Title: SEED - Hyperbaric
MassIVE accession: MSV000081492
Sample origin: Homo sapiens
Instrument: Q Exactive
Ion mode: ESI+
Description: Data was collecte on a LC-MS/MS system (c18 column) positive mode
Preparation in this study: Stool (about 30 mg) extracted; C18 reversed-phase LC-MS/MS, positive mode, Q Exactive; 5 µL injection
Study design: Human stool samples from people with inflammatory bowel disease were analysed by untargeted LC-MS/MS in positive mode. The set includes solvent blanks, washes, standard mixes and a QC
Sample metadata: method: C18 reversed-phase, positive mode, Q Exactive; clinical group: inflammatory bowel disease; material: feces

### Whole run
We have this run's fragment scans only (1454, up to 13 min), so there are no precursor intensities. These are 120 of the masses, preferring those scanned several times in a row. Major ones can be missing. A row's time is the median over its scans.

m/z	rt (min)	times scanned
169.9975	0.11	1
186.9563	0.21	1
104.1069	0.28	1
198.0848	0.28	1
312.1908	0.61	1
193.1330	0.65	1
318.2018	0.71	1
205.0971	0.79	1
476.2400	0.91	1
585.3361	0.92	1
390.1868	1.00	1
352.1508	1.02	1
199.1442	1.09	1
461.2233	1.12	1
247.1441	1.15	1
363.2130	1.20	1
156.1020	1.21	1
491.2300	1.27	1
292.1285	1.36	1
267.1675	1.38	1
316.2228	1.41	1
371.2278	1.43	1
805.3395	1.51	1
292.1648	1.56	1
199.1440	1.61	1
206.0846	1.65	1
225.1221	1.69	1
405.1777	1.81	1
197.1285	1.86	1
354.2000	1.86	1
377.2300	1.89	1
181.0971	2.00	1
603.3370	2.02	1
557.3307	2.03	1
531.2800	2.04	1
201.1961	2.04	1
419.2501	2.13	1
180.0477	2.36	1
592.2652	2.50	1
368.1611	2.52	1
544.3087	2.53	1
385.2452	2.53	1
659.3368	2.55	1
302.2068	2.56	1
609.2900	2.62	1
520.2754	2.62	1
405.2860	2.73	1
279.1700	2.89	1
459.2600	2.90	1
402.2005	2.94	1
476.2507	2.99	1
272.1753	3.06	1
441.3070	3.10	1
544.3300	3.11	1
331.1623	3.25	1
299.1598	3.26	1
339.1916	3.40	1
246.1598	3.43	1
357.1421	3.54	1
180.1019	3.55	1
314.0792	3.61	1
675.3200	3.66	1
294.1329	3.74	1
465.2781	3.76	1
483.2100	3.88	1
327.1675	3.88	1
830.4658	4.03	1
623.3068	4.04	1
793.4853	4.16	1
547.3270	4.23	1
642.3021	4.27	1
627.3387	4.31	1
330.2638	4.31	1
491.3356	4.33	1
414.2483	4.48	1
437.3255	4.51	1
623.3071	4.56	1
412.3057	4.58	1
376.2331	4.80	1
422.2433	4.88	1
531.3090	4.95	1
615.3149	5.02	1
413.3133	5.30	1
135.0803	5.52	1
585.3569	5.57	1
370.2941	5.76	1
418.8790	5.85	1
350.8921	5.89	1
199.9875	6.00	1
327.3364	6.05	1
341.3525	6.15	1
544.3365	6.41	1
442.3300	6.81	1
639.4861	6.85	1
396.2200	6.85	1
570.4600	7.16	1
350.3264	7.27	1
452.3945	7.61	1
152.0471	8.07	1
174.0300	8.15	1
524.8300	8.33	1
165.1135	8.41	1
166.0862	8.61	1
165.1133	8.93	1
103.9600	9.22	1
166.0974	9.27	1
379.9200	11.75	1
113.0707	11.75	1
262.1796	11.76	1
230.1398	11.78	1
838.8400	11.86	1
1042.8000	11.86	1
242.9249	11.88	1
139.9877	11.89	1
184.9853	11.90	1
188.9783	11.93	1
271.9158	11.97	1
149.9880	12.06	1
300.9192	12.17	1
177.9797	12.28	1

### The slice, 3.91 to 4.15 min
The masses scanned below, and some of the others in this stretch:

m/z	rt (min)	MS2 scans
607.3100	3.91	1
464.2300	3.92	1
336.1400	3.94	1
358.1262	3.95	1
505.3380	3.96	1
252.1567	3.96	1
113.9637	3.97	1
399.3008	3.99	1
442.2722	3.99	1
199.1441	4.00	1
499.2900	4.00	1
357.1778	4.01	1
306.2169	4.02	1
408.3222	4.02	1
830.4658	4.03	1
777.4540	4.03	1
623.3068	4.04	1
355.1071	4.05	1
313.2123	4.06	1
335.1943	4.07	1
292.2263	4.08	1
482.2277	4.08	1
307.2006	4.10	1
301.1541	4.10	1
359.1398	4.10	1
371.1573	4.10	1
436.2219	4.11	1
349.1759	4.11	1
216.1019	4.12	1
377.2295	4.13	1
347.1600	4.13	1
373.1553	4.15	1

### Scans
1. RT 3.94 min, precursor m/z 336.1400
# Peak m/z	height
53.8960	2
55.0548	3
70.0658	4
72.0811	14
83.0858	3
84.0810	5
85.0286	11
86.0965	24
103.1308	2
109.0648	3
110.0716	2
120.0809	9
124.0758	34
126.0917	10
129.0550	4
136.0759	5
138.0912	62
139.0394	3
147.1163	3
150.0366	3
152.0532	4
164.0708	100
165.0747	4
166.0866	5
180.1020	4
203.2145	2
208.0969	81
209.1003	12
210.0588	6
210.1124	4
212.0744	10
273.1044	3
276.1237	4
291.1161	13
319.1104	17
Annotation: C12H22N3O8+ fits the precursor's mass; [M+H]+ of C12H21N3O8. Structure not assigned.
Peaks: 72.0811 C4H10N+; 84.0810 C5H10N+; 85.0286 C4H5O2+; 86.0965 C5H12N+; 120.0809 C8H10N+; 124.0758 C7H10NO+; 126.0917 C7H12NO+; 129.0550 C6H9O3+; 136.0759 C8H10NO+; 138.0912 C8H12NO+ (C4H10N2O7 lost); 164.0708 C9H10NO2+; 166.0866 C9H12NO2+ (C3H10N2O6 lost); 180.1020 C10H14NO2+ (C2H8N2O6 lost); 208.0969 C11H14NO3+; 210.1124 C11H16NO3+ (CH6N2O5 lost)

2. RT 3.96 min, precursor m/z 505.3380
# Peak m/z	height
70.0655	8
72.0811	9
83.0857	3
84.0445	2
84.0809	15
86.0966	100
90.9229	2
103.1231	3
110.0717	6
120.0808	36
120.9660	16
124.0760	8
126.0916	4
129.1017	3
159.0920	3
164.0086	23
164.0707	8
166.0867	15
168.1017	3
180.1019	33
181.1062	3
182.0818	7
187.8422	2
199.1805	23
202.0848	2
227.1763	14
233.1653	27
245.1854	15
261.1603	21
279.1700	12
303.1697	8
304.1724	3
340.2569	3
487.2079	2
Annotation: [M+H]+ of C27H44N4O5; a weak lead is CC(C)CC(N)C(=O)NC(CC(C)C)C(=O)NC(CC(C)C)C(=O)NC(Cc1ccccc1)C(=O)O or something close to it.
Ranked candidates for C27H44N4O5 [M+H]+: CC(C)CC(N)C(=O)NC(CC(C)C)C(=O)NC(CC(C)C)C(=O)NC(Cc1ccccc1)C(=O)O (15%); CCC(C)C(N)C(=O)NC(C(=O)NC(C(=O)NC(Cc1ccccc1)C(=O)O)C(C)CC)C(C)CC (6%); not listed (79%)
Peaks: 70.0655 C4H8N+; 72.0811 C4H10N+; 84.0809 C5H10N+; 86.0966 C5H12N+; 110.0717 C5H8N3+; 120.0808 C8H10N+; 124.0760 C7H10NO+; 164.0707 C9H10NO2+; 166.0867 C9H12NO2+; 180.1019 C10H14NO2+; 182.0818 C9H12NO3+; 199.1805 C11H23N2O+; 227.1763 C12H23N2O2+; 233.1653 C14H21N2O+; 245.1854 C12H25N2O3+; 261.1603 C15H21N2O2+; 279.1700 C15H23N2O3+; 303.1697 C17H23N2O3+

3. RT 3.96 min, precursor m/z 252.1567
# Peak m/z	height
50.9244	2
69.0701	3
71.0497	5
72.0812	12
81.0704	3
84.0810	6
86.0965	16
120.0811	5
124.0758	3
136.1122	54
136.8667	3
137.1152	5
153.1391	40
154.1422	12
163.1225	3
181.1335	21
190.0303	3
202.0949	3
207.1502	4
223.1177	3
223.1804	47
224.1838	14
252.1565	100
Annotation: Low-mass fragments fit 86.0965 C5H12N+, 84.0810 C5H10N+, 81.0704 C6H9+, 72.0812 C4H10N+, 71.0497 C4H7O+, 69.0701 C5H9+.

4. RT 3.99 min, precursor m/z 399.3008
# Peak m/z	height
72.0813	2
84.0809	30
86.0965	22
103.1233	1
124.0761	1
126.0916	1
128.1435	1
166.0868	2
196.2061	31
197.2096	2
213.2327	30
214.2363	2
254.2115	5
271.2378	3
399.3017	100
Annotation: Tentative composition C25H39N2O2+.
Peaks: 72.0813 C4H10N+; 84.0809 C5H10N+; 86.0965 C5H12N+; 103.1233 C5H15N2+; 124.0761 C7H10NO+; 128.1435 C8H18N+; 166.0868 C9H12NO2+; 196.2061 C13H26N+; 213.2327 C13H29N2+ (C12H10O2 lost); 254.2115 C15H28NO2+ (C10H11N lost); 271.2378 C15H31N2O2+ (C10H8 lost); 399.3017 C25H39N2O2+ (precursor)

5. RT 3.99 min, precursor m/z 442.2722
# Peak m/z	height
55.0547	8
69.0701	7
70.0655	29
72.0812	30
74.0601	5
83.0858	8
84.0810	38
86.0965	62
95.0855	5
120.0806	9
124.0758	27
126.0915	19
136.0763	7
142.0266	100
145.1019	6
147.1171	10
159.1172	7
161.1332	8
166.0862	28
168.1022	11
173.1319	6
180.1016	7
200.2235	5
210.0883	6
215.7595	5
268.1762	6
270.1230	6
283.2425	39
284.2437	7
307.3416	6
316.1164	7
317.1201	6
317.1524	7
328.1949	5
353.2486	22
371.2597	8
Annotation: Tentative formulas, best first: C23H41NO5P+ 0.60. Top candidate: [M+H]+ of C23H40NO5P. Assuming C23H41NO5P+: fragments: 317.1524 C15H26O5P+, 283.2425 C21H31+, 210.0883 C7H17NO4P+, 180.1016 C10H14NO2+, 173.1319 C13H17+, 168.1022 C9H14NO2+, 166.0862 C9H12NO2+, 161.1332 C12H17+, 159.1172 C12H15+, 147.1171 C11H15+, 145.1019 C11H13+, 142.0266 C2H9NO4P+, 136.0763 C8H10NO+, 126.0915 C7H12NO+, 124.0758 C7H10NO+, 120.0806 C8H10N+, 95.0855 C7H11+, 86.0965 C5H12N+, 84.0810 C5H10N+, 83.0858 C6H11+, 74.0601 C3H8NO+, 72.0812 C4H10N+, 70.0655 C4H8N+, 69.0701 C5H9+, 55.0547 C4H7+.

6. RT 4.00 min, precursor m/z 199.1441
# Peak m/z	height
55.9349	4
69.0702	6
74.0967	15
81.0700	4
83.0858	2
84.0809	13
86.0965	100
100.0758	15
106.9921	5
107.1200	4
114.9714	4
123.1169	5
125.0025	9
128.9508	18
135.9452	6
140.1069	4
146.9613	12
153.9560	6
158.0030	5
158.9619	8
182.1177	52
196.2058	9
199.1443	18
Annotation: Likely formula C10H18N2O2 ([M+H]+, ion C10H19N2O2+).
Peaks: 69.0702 C5H9+ (C5H10N2O2 lost); 74.0967 C4H12N+ (C6H7NO2 lost); 81.0700 C6H9+ (C4H10N2O2 lost); 84.0809 C5H10N+ (C5H9NO2 lost); 86.0965 C5H12N+ (C5H7NO2 lost); 100.0758 C5H10NO+ (C5H9NO lost); 123.1169 C9H15+ (CH4N2O2 lost); 182.1177 C10H16NO2+ (NH3 lost); 199.1443 C10H19N2O2+ (precursor)

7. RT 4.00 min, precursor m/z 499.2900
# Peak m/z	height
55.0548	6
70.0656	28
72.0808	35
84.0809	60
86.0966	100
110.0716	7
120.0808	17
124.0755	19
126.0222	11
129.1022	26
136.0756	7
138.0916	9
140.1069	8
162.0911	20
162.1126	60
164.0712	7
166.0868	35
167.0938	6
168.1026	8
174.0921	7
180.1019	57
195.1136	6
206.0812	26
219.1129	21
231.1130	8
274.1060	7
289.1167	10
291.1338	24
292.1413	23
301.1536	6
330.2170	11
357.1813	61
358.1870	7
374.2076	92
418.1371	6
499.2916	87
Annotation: Low-mass fragments fit 168.1026 C9H14NO2+, 166.0868 C9H12NO2+, 162.1126 C7H16NO3+, 140.1069 C8H14NO+, 138.0916 C8H12NO+, 136.0756 C8H10NO+, 129.1022 C6H13N2O+, 124.0755 C7H10NO+, 120.0808 C8H10N+, 86.0966 C5H12N+, 84.0809 C5H10N+, 72.0808 C4H10N+, 70.0656 C4H8N+, 55.0548 C4H7+.

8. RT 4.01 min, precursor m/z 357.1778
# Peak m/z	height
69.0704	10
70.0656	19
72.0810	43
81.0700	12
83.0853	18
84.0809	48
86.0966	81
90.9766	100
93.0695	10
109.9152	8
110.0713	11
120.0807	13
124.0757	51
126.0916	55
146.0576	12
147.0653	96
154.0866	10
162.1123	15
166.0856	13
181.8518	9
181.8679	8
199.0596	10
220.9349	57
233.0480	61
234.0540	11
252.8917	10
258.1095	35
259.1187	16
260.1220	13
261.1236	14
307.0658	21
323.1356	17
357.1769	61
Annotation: Low-mass fragments fit 162.1123 C7H16NO3+, 154.0866 C8H12NO2+, 147.0653 C6H11O4+, 126.0916 C7H12NO+, 124.0757 C7H10NO+, 120.0807 C8H10N+, 110.0713 C5H8N3+, 93.0695 C7H9+, 86.0966 C5H12N+, 84.0809 C5H10N+, 83.0853 C6H11+, 81.0700 C6H9+, 72.0810 C4H10N+, 70.0656 C4H8N+, 69.0704 C5H9+.

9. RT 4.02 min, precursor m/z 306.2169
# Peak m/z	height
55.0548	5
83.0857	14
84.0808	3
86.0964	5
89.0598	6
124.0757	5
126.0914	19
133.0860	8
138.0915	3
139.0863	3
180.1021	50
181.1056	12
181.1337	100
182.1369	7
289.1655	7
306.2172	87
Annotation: Low-mass fragments fit 126.0914 C7H12NO+, 89.0598 C4H9O2+, 86.0964 C5H12N+, 83.0857 C6H11+. Tentative formulas, best first: C17H28N3O2+ 0.27.

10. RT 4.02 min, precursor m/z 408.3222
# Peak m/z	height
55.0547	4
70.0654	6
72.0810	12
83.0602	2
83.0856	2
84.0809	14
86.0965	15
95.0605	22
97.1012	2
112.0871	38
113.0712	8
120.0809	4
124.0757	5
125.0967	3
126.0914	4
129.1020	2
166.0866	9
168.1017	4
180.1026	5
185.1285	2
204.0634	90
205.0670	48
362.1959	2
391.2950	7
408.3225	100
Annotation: Tentative composition C23H42N3O3+. A better scan would help confirm this.

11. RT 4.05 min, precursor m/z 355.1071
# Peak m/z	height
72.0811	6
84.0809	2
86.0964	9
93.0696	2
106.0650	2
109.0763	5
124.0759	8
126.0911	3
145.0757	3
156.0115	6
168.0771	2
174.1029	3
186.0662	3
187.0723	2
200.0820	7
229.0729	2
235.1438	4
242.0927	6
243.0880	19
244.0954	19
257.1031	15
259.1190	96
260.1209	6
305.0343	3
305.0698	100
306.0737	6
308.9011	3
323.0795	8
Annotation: Likely formula C14H18N4O5S ([M+H]+, ion C14H19N4O5S+).
Peaks: 72.0811 C4H10N+; 86.0964 C5H12N+; 109.0763 C6H9N2+; 124.0759 C7H10NO+; 156.0115 C6H6NO2S+ (C8H13N3O3 lost); 200.0820 C11H10N3O+ (C3H9NO4S lost); 242.0927 C13H12N3O2+; 243.0880 C12H11N4O2+; 244.0954 C12H12N4O2+•; 257.1031 C13H13N4O2+; 259.1190 C13H15N4O2+ (CH4O3S lost); 305.0698 C13H13N4O3S+; 323.0795 C13H15N4O4S+ (CH4O lost)

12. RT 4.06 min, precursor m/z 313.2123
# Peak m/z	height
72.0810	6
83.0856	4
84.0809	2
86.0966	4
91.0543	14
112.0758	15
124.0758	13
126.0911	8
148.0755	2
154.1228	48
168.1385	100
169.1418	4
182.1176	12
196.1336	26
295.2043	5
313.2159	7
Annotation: The ion is C16H29N2O4+.
Peaks: 72.0810 C4H10N+; 83.0856 C6H11+; 91.0543 C7H7+; 112.0758 C6H10NO+; 124.0758 C7H10NO+ (C9H19NO3 lost); 126.0911 C7H12NO+ (C9H17NO3 lost); 154.1228 C9H16NO+ (C7H13NO3 lost); 168.1385 C10H18NO+ (C6H11NO3 lost); 182.1176 C10H16NO2+ (C6H13NO2 lost); 196.1336 C11H18NO2+ (C5H11NO2 lost); 313.2159 C16H29N2O4+ (precursor)

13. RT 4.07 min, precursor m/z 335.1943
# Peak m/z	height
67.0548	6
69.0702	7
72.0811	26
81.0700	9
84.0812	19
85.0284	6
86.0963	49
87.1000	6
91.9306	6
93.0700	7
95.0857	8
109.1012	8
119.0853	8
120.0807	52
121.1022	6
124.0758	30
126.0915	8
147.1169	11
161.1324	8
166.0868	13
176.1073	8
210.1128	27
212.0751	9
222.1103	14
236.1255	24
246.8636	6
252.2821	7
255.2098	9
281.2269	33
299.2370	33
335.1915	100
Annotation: Low-mass fragments fit 166.0868 C9H12NO2+, 161.1324 C12H17+, 147.1169 C11H15+, 126.0915 C7H12NO+, 124.0758 C7H10NO+, 120.0807 C8H10N+, 119.0853 C9H11+, 109.1012 C8H13+, 95.0857 C7H11+, 93.0700 C7H9+, 86.0963 C5H12N+, 85.0284 C4H5O2+, 84.0812 C5H10N+, 81.0700 C6H9+, 72.0811 C4H10N+, 69.0702 C5H9+, 67.0548 C5H7+.

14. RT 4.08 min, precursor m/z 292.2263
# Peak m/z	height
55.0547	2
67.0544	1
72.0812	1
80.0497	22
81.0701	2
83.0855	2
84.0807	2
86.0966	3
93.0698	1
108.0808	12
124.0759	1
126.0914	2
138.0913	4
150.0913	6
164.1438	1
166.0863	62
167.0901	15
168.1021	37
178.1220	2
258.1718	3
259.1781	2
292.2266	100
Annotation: The ion is C18H30NO2+.
Peaks: 80.0497 C5H6N+; 86.0966 C5H12N+; 108.0808 C7H10N+ (C11H20O2 lost); 138.0913 C8H12NO+ (C10H18O lost); 150.0913 C9H12NO+ (C9H18O lost); 166.0863 C9H12NO2+ (C9H18 lost); 168.1021 C9H14NO2+ (C9H16 lost); 292.2266 C18H30NO2+ (precursor)

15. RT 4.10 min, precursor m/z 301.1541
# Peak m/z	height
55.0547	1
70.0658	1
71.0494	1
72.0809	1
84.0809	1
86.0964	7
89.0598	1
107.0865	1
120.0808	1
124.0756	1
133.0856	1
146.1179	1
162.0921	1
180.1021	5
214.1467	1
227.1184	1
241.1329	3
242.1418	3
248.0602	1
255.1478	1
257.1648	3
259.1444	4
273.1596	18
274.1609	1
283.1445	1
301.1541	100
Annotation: The ion is C17H21N2O3+.
Peaks: 72.0809 C4H10N+; 84.0809 C5H10N+; 86.0964 C5H12N+; 120.0808 C8H10N+ (C9H11NO3 lost); 124.0756 C7H10NO+ (C10H11NO2 lost); 146.1179 C7H16NO2+ (C10H5NO lost); 180.1021 C10H14NO2+ (C7H7NO lost); 227.1184 C14H15N2O+ (C3H6O2 lost); 241.1329 C15H17N2O+ (C2H4O2 lost); 242.1418 C15H18N2O+•; 257.1648 C16H21N2O+ (CO2 lost); 259.1444 C15H19N2O2+ (C2H2O lost); 273.1596 C16H21N2O2+ (CO lost); 283.1445 C17H19N2O2+ (H2O lost); 301.1541 C17H21N2O3+ (precursor)

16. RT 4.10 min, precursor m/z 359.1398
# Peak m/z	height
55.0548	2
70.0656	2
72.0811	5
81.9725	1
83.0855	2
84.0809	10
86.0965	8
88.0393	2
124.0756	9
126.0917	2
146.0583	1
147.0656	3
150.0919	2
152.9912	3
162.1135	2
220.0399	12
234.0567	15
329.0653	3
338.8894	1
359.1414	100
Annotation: Low-mass fragments fit 150.0919 C9H12NO+, 126.0917 C7H12NO+, 124.0756 C7H10NO+, 88.0393 C3H6NO2+, 86.0965 C5H12N+, 84.0809 C5H10N+, 83.0855 C6H11+, 72.0811 C4H10N+, 70.0656 C4H8N+, 55.0548 C4H7+. Tentative formulas, best first: C17H24N2NaO3S+ 0.13.

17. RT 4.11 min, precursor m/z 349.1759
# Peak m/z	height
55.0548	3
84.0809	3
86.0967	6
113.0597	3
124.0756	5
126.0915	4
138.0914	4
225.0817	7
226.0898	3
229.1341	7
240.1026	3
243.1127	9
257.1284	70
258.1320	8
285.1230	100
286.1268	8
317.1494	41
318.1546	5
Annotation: Likely formula C18H24N2O5 ([M+H]+, ion C18H25N2O5+).
Peaks: 86.0967 C5H12N+; 124.0756 C7H10NO+; 229.1341 C14H17N2O+ (C4H8O4 lost); 243.1127 C14H15N2O2+ (C4H10O3 lost); 257.1284 C15H17N2O2+ (C3H8O3 lost); 285.1230 C16H17N2O3+; 317.1494 C17H21N2O4+ (CH4O lost)

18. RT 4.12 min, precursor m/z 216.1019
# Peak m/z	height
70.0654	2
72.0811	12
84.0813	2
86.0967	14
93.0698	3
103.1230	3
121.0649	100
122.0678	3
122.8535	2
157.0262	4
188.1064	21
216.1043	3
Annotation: Likely formula C13H13NO2 ([M+H]+, ion C13H14NO2+).
Ranked candidates for C13H13NO2 [M+H]+: O=Cc1cccn1CCc1ccc(O)cc1 (in silico) (21%); not listed (79%)
Peaks: 121.0649 C8H9O+ (C5H5NO lost); 188.1064 C12H14NO+ (CO lost); 216.1043 C13H14NO2+ (precursor)

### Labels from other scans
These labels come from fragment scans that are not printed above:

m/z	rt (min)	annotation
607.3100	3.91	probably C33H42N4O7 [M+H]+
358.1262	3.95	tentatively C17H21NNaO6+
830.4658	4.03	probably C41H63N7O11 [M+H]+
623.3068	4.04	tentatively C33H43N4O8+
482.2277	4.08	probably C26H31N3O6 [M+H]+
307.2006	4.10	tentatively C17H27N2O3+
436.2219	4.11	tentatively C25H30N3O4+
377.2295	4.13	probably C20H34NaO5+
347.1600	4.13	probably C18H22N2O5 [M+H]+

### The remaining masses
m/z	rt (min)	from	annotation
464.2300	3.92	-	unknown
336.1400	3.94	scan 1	probably C12H21N3O8 [M+H]+
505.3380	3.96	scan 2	tentatively CC(C)CC(N)C(=O)NC(CC(C)C)C(=O)NC(CC(C)C)C(=O)NC(Cc1ccccc1)C(=O)O or an isomer, C27H44N4O5 [M+H]+
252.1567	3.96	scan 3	unknown
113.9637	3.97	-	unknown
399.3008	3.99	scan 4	tentatively C25H39N2O2+
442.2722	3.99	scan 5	unknown
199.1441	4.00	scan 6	probably C10H18N2O2 [M+H]+
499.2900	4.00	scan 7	unknown
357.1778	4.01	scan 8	unknown
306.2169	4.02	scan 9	unknown
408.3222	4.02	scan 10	tentatively C23H42N3O3+
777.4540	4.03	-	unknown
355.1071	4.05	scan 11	probably C14H18N4O5S [M+H]+
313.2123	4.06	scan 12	C16H29N2O4+
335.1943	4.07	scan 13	unknown
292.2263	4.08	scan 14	C18H30NO2+
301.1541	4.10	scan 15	C17H21N2O3+
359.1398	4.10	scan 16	unknown
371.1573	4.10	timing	probably [M+Na]+ of the molecule that gives 349.1759 (C18H24N2O5)
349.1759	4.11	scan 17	probably C18H24N2O5 [M+H]+
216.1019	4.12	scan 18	probably C13H13NO2 [M+H]+
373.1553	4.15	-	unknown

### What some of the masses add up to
- At 4.11 min, 2 masses probably come from one molecule, C18H24N2O5: 349.1759 [M+H]+ and 371.1573 [M+Na]+.